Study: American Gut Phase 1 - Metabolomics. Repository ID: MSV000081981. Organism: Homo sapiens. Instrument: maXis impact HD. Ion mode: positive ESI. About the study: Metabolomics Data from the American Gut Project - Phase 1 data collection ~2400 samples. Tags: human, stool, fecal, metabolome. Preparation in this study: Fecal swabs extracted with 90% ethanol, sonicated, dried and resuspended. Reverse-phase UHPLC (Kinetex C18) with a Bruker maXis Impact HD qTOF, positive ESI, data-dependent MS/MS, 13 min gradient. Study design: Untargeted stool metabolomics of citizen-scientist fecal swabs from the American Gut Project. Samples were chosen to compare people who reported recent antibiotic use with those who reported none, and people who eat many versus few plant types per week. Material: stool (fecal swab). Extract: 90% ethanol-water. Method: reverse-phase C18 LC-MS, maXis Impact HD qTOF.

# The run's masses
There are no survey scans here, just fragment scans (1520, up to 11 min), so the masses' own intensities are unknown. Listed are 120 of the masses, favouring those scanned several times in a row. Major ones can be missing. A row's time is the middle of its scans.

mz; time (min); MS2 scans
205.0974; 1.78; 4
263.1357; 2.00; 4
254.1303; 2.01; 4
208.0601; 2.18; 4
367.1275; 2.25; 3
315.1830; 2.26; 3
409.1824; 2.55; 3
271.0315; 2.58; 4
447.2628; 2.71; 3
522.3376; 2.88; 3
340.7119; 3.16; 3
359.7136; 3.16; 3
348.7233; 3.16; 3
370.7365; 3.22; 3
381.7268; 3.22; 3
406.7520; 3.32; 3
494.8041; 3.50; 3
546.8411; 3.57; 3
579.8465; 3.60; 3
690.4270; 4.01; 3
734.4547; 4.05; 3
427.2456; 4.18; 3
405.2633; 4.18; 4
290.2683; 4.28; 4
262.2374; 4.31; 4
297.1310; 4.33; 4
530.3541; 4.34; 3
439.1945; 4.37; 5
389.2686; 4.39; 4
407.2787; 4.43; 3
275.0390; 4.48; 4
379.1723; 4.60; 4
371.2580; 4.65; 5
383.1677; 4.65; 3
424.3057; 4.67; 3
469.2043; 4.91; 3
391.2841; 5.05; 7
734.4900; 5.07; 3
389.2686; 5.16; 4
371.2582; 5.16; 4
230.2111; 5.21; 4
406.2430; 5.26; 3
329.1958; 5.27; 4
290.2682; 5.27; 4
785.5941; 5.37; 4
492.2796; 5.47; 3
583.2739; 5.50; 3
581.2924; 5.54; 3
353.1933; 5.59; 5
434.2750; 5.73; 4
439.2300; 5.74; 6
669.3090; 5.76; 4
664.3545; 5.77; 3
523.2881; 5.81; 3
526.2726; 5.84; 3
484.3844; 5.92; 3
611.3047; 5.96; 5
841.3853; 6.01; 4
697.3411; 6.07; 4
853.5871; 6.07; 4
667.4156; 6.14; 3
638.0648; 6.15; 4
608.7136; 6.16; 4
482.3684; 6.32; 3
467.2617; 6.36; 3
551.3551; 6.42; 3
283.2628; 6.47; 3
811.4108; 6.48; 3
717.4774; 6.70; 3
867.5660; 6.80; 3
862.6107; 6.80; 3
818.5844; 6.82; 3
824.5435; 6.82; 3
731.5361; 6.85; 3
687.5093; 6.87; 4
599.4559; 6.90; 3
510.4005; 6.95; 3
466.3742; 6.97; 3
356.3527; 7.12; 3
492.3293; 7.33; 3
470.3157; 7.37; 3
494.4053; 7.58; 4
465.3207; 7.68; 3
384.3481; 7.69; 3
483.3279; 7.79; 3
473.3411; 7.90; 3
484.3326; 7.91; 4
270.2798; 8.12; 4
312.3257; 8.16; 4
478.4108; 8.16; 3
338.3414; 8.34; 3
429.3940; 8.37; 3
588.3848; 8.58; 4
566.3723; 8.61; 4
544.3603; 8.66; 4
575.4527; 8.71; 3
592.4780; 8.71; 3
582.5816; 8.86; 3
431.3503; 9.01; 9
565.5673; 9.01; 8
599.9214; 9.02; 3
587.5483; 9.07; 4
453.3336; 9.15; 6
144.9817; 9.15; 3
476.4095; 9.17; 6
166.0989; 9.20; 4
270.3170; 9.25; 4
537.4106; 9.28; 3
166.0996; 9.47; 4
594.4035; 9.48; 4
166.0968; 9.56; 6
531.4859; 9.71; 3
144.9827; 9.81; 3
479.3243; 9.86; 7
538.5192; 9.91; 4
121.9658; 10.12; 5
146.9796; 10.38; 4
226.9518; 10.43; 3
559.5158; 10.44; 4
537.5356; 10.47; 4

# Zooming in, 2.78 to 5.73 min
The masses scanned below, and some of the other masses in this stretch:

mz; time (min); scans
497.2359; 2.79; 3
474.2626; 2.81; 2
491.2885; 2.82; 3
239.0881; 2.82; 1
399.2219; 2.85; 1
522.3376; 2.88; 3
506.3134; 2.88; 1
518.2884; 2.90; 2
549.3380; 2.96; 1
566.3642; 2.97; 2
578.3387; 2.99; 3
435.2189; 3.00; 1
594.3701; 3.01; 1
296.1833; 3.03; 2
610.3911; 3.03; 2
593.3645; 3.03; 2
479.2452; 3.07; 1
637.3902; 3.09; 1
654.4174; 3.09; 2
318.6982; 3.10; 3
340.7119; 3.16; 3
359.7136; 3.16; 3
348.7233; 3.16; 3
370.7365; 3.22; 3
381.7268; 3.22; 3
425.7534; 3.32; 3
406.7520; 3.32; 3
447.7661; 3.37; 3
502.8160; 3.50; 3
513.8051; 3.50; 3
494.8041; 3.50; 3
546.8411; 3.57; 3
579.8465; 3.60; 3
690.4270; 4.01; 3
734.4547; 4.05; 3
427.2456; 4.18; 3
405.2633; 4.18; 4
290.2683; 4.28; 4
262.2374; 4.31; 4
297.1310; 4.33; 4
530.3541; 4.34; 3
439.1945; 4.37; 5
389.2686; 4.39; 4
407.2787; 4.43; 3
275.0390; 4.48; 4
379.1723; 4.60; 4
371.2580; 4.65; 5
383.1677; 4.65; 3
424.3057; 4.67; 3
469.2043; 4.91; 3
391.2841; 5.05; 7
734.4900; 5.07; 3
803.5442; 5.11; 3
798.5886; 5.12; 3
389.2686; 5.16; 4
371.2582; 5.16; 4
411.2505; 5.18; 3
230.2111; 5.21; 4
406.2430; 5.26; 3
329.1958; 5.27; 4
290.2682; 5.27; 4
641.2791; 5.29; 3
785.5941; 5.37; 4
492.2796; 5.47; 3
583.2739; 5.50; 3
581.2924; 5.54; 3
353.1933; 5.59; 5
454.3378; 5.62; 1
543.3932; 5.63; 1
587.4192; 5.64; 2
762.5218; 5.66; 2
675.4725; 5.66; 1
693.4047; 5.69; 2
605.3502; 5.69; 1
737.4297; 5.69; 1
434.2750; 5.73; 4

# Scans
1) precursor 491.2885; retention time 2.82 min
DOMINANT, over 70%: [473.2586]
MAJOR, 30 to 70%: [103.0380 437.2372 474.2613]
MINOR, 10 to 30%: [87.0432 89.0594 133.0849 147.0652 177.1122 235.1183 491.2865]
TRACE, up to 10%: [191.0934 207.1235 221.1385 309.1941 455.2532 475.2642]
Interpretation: By mass alone: 147.0652 C6H11O4+, 89.0594 C4H9O2+.

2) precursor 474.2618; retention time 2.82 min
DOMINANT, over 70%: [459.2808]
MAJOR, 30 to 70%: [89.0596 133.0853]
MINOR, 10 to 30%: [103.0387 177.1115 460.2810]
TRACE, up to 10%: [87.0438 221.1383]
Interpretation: By mass alone: 133.0853 C6H13O3+, 103.0387 C4H7O3+, 89.0596 C4H9O2+, 87.0438 C4H7O2+.

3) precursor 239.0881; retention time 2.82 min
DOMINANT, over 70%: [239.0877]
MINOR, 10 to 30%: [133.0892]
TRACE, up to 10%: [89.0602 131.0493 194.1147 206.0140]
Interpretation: Tentative composition C10H16NaO5+. This ion alone may not settle the call.

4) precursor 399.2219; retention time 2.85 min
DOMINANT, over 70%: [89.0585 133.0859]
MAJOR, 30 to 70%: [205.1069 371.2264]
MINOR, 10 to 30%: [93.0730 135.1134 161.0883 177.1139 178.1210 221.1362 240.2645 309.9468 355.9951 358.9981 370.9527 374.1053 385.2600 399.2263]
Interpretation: Tentative composition C17H35O10+. Estimated probability 0.58.
Peak formulas, by exact mass: 399.2263 C17H35O10+ (precursor); 371.2264 C16H35O9+; 205.1069 C9H17O5+; 133.0859 C6H13O3+; 89.0585 C4H9O2+
Possible structures for C17H34O10 [M+H]+ (probability): O=C(O)CCOCCOCCOCCOCCOCCOCCOCCO: 38%; not listed: 62%

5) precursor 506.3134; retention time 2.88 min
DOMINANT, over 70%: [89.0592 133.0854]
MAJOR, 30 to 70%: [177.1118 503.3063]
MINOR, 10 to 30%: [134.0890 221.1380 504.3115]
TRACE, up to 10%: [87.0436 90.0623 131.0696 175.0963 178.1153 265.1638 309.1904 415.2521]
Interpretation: By mass alone: 133.0854 C6H13O3+, 89.0592 C4H9O2+, 87.0436 C4H7O2+.

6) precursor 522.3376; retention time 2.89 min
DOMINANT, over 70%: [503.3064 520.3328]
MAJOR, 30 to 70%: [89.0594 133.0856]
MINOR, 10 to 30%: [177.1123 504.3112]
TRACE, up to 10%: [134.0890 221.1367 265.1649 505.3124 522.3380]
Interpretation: By mass alone: 133.0856 C6H13O3+, 89.0594 C4H9O2+.

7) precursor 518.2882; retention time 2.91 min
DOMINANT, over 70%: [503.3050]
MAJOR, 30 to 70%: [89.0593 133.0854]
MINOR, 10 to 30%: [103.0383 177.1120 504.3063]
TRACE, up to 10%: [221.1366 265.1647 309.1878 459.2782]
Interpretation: By mass alone: 133.0854 C6H13O3+, 103.0383 C4H7O3+, 89.0593 C4H9O2+.

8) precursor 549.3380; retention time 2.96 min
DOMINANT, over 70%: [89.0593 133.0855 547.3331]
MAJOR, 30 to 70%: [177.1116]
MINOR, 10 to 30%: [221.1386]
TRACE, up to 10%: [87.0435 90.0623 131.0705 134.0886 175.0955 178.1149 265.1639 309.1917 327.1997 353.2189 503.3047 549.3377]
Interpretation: By mass alone: 133.0855 C6H13O3+, 131.0705 C6H11O3+, 89.0593 C4H9O2+, 87.0435 C4H7O2+.

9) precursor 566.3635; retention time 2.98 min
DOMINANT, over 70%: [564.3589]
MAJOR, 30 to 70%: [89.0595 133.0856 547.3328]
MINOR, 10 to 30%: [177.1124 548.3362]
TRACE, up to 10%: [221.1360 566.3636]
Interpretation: By mass alone: 133.0856 C6H13O3+, 89.0595 C4H9O2+.

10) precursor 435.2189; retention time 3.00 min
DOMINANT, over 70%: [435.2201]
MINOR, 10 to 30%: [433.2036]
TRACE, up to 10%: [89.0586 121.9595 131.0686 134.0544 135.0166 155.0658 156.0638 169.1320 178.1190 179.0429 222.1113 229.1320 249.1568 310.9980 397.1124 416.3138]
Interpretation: Tentative composition C18H36NaO10+. This ion alone may not settle the call.

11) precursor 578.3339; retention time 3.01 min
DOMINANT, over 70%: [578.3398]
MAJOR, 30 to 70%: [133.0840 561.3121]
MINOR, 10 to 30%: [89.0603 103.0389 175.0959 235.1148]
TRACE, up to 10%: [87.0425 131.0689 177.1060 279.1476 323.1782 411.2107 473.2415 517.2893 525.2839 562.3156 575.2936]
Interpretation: By mass alone: 103.0389 C4H7O3+.

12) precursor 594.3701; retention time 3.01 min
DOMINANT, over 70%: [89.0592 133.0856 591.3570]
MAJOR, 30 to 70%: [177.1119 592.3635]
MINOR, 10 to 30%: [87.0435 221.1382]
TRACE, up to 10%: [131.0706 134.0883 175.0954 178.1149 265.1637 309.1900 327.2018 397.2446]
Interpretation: C25H56NO14+; most likely C25H52O14 as [M+NH4]+. No structure assigned. Estimated probability 0.89. Likely class: Organooxygen compounds.
Peak formulas, by exact mass: 327.2018 C14H31O8+; 309.1900 C14H29O7+; 265.1637 C12H25O6+; 221.1382 C10H21O5+; 177.1119 C8H17O4+; 175.0954 C8H15O4+; 133.0856 C6H13O3+; 131.0706 C6H11O3+; 89.0592 C4H9O2+; 87.0435 C4H7O2+
Possible structures for C25H52O14 [M+NH4]+ (probability): OCCOCCOCCOCCOCCOCCOCCOCCOCCOCCOCCOCCOCO (in silico): 8%; OCCOCCOCCOCCOCCOCCOCCOCCOCCOCCOCCOCC(O)CO (in silico): 5%; not listed: 87%

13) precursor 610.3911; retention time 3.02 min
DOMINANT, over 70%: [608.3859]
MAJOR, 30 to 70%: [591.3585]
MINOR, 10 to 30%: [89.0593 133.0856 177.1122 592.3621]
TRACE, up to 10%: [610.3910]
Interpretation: By mass alone: 133.0856 C6H13O3+, 89.0593 C4H9O2+.

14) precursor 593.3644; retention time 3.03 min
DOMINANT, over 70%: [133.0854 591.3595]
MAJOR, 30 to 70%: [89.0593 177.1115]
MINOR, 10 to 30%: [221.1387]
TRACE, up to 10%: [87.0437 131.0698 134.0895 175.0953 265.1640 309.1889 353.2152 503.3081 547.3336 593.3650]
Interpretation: By mass alone: 133.0854 C6H13O3+, 131.0698 C6H11O3+, 89.0593 C4H9O2+, 87.0437 C4H7O2+.

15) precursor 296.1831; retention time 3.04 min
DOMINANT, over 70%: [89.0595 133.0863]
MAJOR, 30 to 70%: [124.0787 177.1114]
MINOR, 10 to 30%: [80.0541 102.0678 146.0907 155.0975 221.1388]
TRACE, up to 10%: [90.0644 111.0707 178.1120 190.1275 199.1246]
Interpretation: By mass alone: 133.0863 C6H13O3+, 89.0595 C4H9O2+.

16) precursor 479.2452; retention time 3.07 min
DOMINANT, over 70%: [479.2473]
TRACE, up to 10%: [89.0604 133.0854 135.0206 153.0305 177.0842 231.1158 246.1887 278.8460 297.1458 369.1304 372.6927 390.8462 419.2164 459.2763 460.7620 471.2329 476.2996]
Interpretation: Tentative composition C20H40NaO11+. This ion alone may not settle the call.

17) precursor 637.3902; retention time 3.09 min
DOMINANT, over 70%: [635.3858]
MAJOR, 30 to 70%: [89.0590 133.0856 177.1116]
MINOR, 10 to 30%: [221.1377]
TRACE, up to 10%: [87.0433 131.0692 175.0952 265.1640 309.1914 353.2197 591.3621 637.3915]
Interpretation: Tentative composition C33H58NaO10+. This spectrum alone may not be enough to confirm it. Estimated probability 0.56.
Peak formulas, by exact mass: 265.1640 C12H25O6+; 221.1377 C10H21O5+; 177.1116 C8H17O4+; 175.0952 C8H15O4+; 133.0856 C6H13O3+; 131.0692 C6H11O3+; 89.0590 C4H9O2+; 87.0433 C4H7O2+

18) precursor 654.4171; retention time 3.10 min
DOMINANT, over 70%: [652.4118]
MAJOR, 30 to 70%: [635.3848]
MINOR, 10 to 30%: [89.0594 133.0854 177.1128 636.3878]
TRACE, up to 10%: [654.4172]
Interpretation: [M+NH4]+ of C28H58O15; best candidate, uncertain: HO-PEG14-OH, OCCOCCOCCOCCOCCOCCOCCOCCOCCOCCOCCOCCOCCOCCO. What was isolated is the M+2 isotope of that ion. Estimated probability 0.70.

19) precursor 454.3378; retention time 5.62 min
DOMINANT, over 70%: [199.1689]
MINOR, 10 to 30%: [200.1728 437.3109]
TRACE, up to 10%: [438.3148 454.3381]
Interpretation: Likely CCCCCCCCCC(=O)OCCOCCOCCOCCOCCOCCO (C22H44O8, [M+NH4]+). Estimated probability 0.77. Likely class: Fatty Acyls.
Peak formulas, by exact mass: 454.3381 C22H48NO8+ (precursor); 437.3109 C22H45O8+; 199.1689 C12H23O2+ from *CCOC(=O)CCCCCCCCC
Possible structures for C22H44O8 [M+NH4]+ (probability): CCCCCCCCCC(=O)OCCOCCOCCOCCOCCOCCO: 77%; not listed: 23%

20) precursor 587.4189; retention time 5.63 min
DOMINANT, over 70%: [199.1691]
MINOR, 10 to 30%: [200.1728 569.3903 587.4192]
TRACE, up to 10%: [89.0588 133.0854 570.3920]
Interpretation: Formula candidates: C30H59N4O5S+ 0.14. By mass alone: 133.0854 C6H13O3+.

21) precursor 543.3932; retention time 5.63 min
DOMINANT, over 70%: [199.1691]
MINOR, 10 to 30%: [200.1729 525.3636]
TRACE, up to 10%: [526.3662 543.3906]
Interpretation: [2M+H]+ of C18H25NO; a weak lead is 2-Nonylquinolin-4(1h)-One, CCCCCCCCCc1cc(=O)c2ccccc2[nH]1 or something close to it. This ion alone may not settle the call. Estimated probability 0.53.
Peak formulas, by exact mass: 543.3906 C36H51N2O2+ (precursor); 199.1691 C12H23O2+

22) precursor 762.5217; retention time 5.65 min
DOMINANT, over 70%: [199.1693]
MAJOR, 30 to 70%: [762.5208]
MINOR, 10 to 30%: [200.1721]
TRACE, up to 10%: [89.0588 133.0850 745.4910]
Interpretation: Likely CCCCCCCCCC(=O)OCCOCCOCCOCCOCCOCCOCCOCCOCCOCCOCCOCCOCCO (C36H72O15, [M+NH4]+). Estimated probability 0.73. Likely class: Fatty Acyls.
Peak formulas, by exact mass: 762.5208 C36H76NO15+ (precursor); 745.4910 C36H73O15+; 199.1693 C12H23O2+ from *CCOC(=O)CCCCCCCCC; 133.0850 C6H13O3+ from *CCOCCOCCO; 89.0588 C4H9O2+ from *CCOCCO
Possible structures for C36H72O15 [M+NH4]+ (probability): CCCCCCCCCC(=O)OCCOCCOCCOCCOCCOCCOCCOCCOCCOCCOCCOCCOCCO: 73%; not listed: 27%

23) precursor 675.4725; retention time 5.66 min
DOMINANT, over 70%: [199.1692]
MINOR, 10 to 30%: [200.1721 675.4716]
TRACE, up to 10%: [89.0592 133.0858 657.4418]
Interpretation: Tentative composition C32H68NO13+. What was isolated is the M+1 isotope of that ion. Estimated probability 0.71.

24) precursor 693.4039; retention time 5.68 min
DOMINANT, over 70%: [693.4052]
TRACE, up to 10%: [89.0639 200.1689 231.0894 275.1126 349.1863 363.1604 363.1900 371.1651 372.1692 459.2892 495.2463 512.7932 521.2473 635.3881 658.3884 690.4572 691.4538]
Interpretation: Tentative composition C32H62NaO14+. This ion alone may not settle the call.

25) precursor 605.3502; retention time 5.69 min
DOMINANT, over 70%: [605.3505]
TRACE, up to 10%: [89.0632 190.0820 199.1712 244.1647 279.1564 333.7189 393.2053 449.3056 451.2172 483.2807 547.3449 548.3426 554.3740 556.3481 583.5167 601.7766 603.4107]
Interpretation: Tentative composition C28H54NaO12+. This scan alone may not settle the call.

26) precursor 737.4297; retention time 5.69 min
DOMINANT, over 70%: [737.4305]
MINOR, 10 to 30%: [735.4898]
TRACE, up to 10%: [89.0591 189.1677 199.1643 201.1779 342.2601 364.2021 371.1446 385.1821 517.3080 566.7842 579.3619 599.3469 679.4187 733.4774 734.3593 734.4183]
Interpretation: Tentative composition C34H66NaO15+. This ion alone may not settle the call.

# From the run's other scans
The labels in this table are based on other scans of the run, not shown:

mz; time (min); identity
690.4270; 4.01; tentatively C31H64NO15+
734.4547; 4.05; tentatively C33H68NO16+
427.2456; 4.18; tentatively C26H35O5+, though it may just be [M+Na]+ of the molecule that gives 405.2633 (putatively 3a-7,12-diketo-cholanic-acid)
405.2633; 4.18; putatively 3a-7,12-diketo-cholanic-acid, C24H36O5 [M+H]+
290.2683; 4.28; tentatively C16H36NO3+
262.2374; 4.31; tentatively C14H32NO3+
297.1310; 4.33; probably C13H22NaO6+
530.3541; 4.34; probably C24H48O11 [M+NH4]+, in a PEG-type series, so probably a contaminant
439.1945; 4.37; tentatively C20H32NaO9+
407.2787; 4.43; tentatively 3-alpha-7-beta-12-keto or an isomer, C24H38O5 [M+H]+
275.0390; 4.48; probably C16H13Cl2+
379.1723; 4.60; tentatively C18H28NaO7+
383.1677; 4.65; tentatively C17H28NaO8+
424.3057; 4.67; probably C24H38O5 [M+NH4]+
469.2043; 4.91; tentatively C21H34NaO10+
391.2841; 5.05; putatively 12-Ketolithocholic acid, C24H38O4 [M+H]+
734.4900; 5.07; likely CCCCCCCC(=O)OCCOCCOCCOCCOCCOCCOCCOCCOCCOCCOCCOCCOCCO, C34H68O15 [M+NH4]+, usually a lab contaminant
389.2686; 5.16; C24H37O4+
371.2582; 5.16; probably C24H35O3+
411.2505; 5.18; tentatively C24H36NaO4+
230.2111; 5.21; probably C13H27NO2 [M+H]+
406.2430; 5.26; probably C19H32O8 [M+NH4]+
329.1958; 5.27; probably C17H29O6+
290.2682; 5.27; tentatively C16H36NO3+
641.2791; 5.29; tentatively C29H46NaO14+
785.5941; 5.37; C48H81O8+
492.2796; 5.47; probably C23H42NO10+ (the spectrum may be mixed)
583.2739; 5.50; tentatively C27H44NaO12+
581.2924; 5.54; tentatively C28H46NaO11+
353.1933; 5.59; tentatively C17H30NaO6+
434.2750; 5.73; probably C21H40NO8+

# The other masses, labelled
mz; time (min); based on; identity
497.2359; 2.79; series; probably an ethoxylated polymer, in a series 44.026 Da apart in neutral mass
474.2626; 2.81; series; probably an ethoxylated polymer, in a series 44.026 Da apart in neutral mass
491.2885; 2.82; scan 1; unknown
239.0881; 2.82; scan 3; tentatively C10H16NaO5+
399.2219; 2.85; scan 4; tentatively C17H35O10+
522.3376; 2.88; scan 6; unknown
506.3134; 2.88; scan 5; unknown
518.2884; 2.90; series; probably an ethoxylated polymer, in a series 44.026 Da apart in neutral mass
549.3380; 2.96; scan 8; unknown
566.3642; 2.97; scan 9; unknown
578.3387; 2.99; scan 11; unknown
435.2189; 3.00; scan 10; tentatively C18H36NaO10+
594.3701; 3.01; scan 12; probably C25H52O14 [M+NH4]+
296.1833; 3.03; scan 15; unknown
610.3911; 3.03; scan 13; unknown
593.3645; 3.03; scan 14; unknown
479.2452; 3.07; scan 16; tentatively C20H40NaO11+
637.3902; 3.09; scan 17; tentatively C33H58NaO10+
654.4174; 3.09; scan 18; perhaps an isotope peak of C28H62NO15+
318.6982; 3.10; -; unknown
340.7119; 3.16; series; probably an ethoxylated polymer, in a series 44.026 Da apart in neutral mass
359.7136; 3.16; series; probably an ethoxylated polymer, in a series 44.026 Da apart in neutral mass
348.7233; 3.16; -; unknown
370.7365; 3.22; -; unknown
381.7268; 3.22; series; probably an ethoxylated polymer, in a series 44.026 Da apart in neutral mass
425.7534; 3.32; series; probably an ethoxylated polymer, in a series 44.026 Da apart in neutral mass
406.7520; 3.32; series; probably an ethoxylated polymer, in a series 44.026 Da apart in neutral mass
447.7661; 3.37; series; probably an ethoxylated polymer, in a series 44.026 Da apart in neutral mass
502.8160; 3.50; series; probably an ethoxylated polymer, in a series 44.026 Da apart in neutral mass
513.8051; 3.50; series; probably an ethoxylated polymer, in a series 44.026 Da apart in neutral mass
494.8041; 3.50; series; probably an ethoxylated polymer, in a series 44.026 Da apart in neutral mass
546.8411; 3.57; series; probably an ethoxylated polymer, in a series 44.026 Da apart in neutral mass
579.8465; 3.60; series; probably an ethoxylated polymer, in a series 44.026 Da apart in neutral mass
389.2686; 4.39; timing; probably [M+H-H2O]+ of the molecule that gives 407.2787 (tentatively 3-alpha-7-beta-12-keto or an isomer)
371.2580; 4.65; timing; probably [M+H-2H2O]+ of the molecule that gives 424.3057 (C24H38O5)
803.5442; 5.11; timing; probably [2M+Na]+ of the molecule that gives 391.2841 (putatively 12-Ketolithocholic acid)
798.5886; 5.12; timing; probably [2M+NH4]+ of the molecule that gives 391.2841 (putatively 12-Ketolithocholic acid)
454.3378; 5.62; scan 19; likely CCCCCCCCCC(=O)OCCOCCOCCOCCOCCOCCO, C22H44O8 [M+NH4]+, usually a lab contaminant
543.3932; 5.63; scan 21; tentatively 2-Nonylquinolin-4(1h)-One or an isomer, C18H25NO [2M+H]+
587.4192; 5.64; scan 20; unknown
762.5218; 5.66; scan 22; likely CCCCCCCCCC(=O)OCCOCCOCCOCCOCCOCCOCCOCCOCCOCCOCCOCCOCCO, C36H72O15 [M+NH4]+, usually a lab contaminant
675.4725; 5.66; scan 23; perhaps an isotope peak of C32H68NO13+
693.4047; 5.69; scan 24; tentatively C32H62NaO14+
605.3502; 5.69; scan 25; tentatively C28H54NaO12+
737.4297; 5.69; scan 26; tentatively C34H66NaO15+

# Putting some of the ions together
- At 4.43 min, 2 masses probably come from one molecule, tentatively 3-alpha-7-beta-12-keto or an isomer (C24H38O5): 407.2787 [M+H]+ and 389.2686 [M+H-H2O]+.
- At 4.67 min, 2 masses probably come from one molecule, C24H38O5: 424.3057 [M+NH4]+ and 371.2580 [M+H-2H2O]+.
- At 5.05 min, 3 masses probably come from one molecule, putatively 12-Ketolithocholic acid (C24H38O4): 391.2841 [M+H]+, 803.5442 [2M+Na]+ and 798.5886 [2M+NH4]+.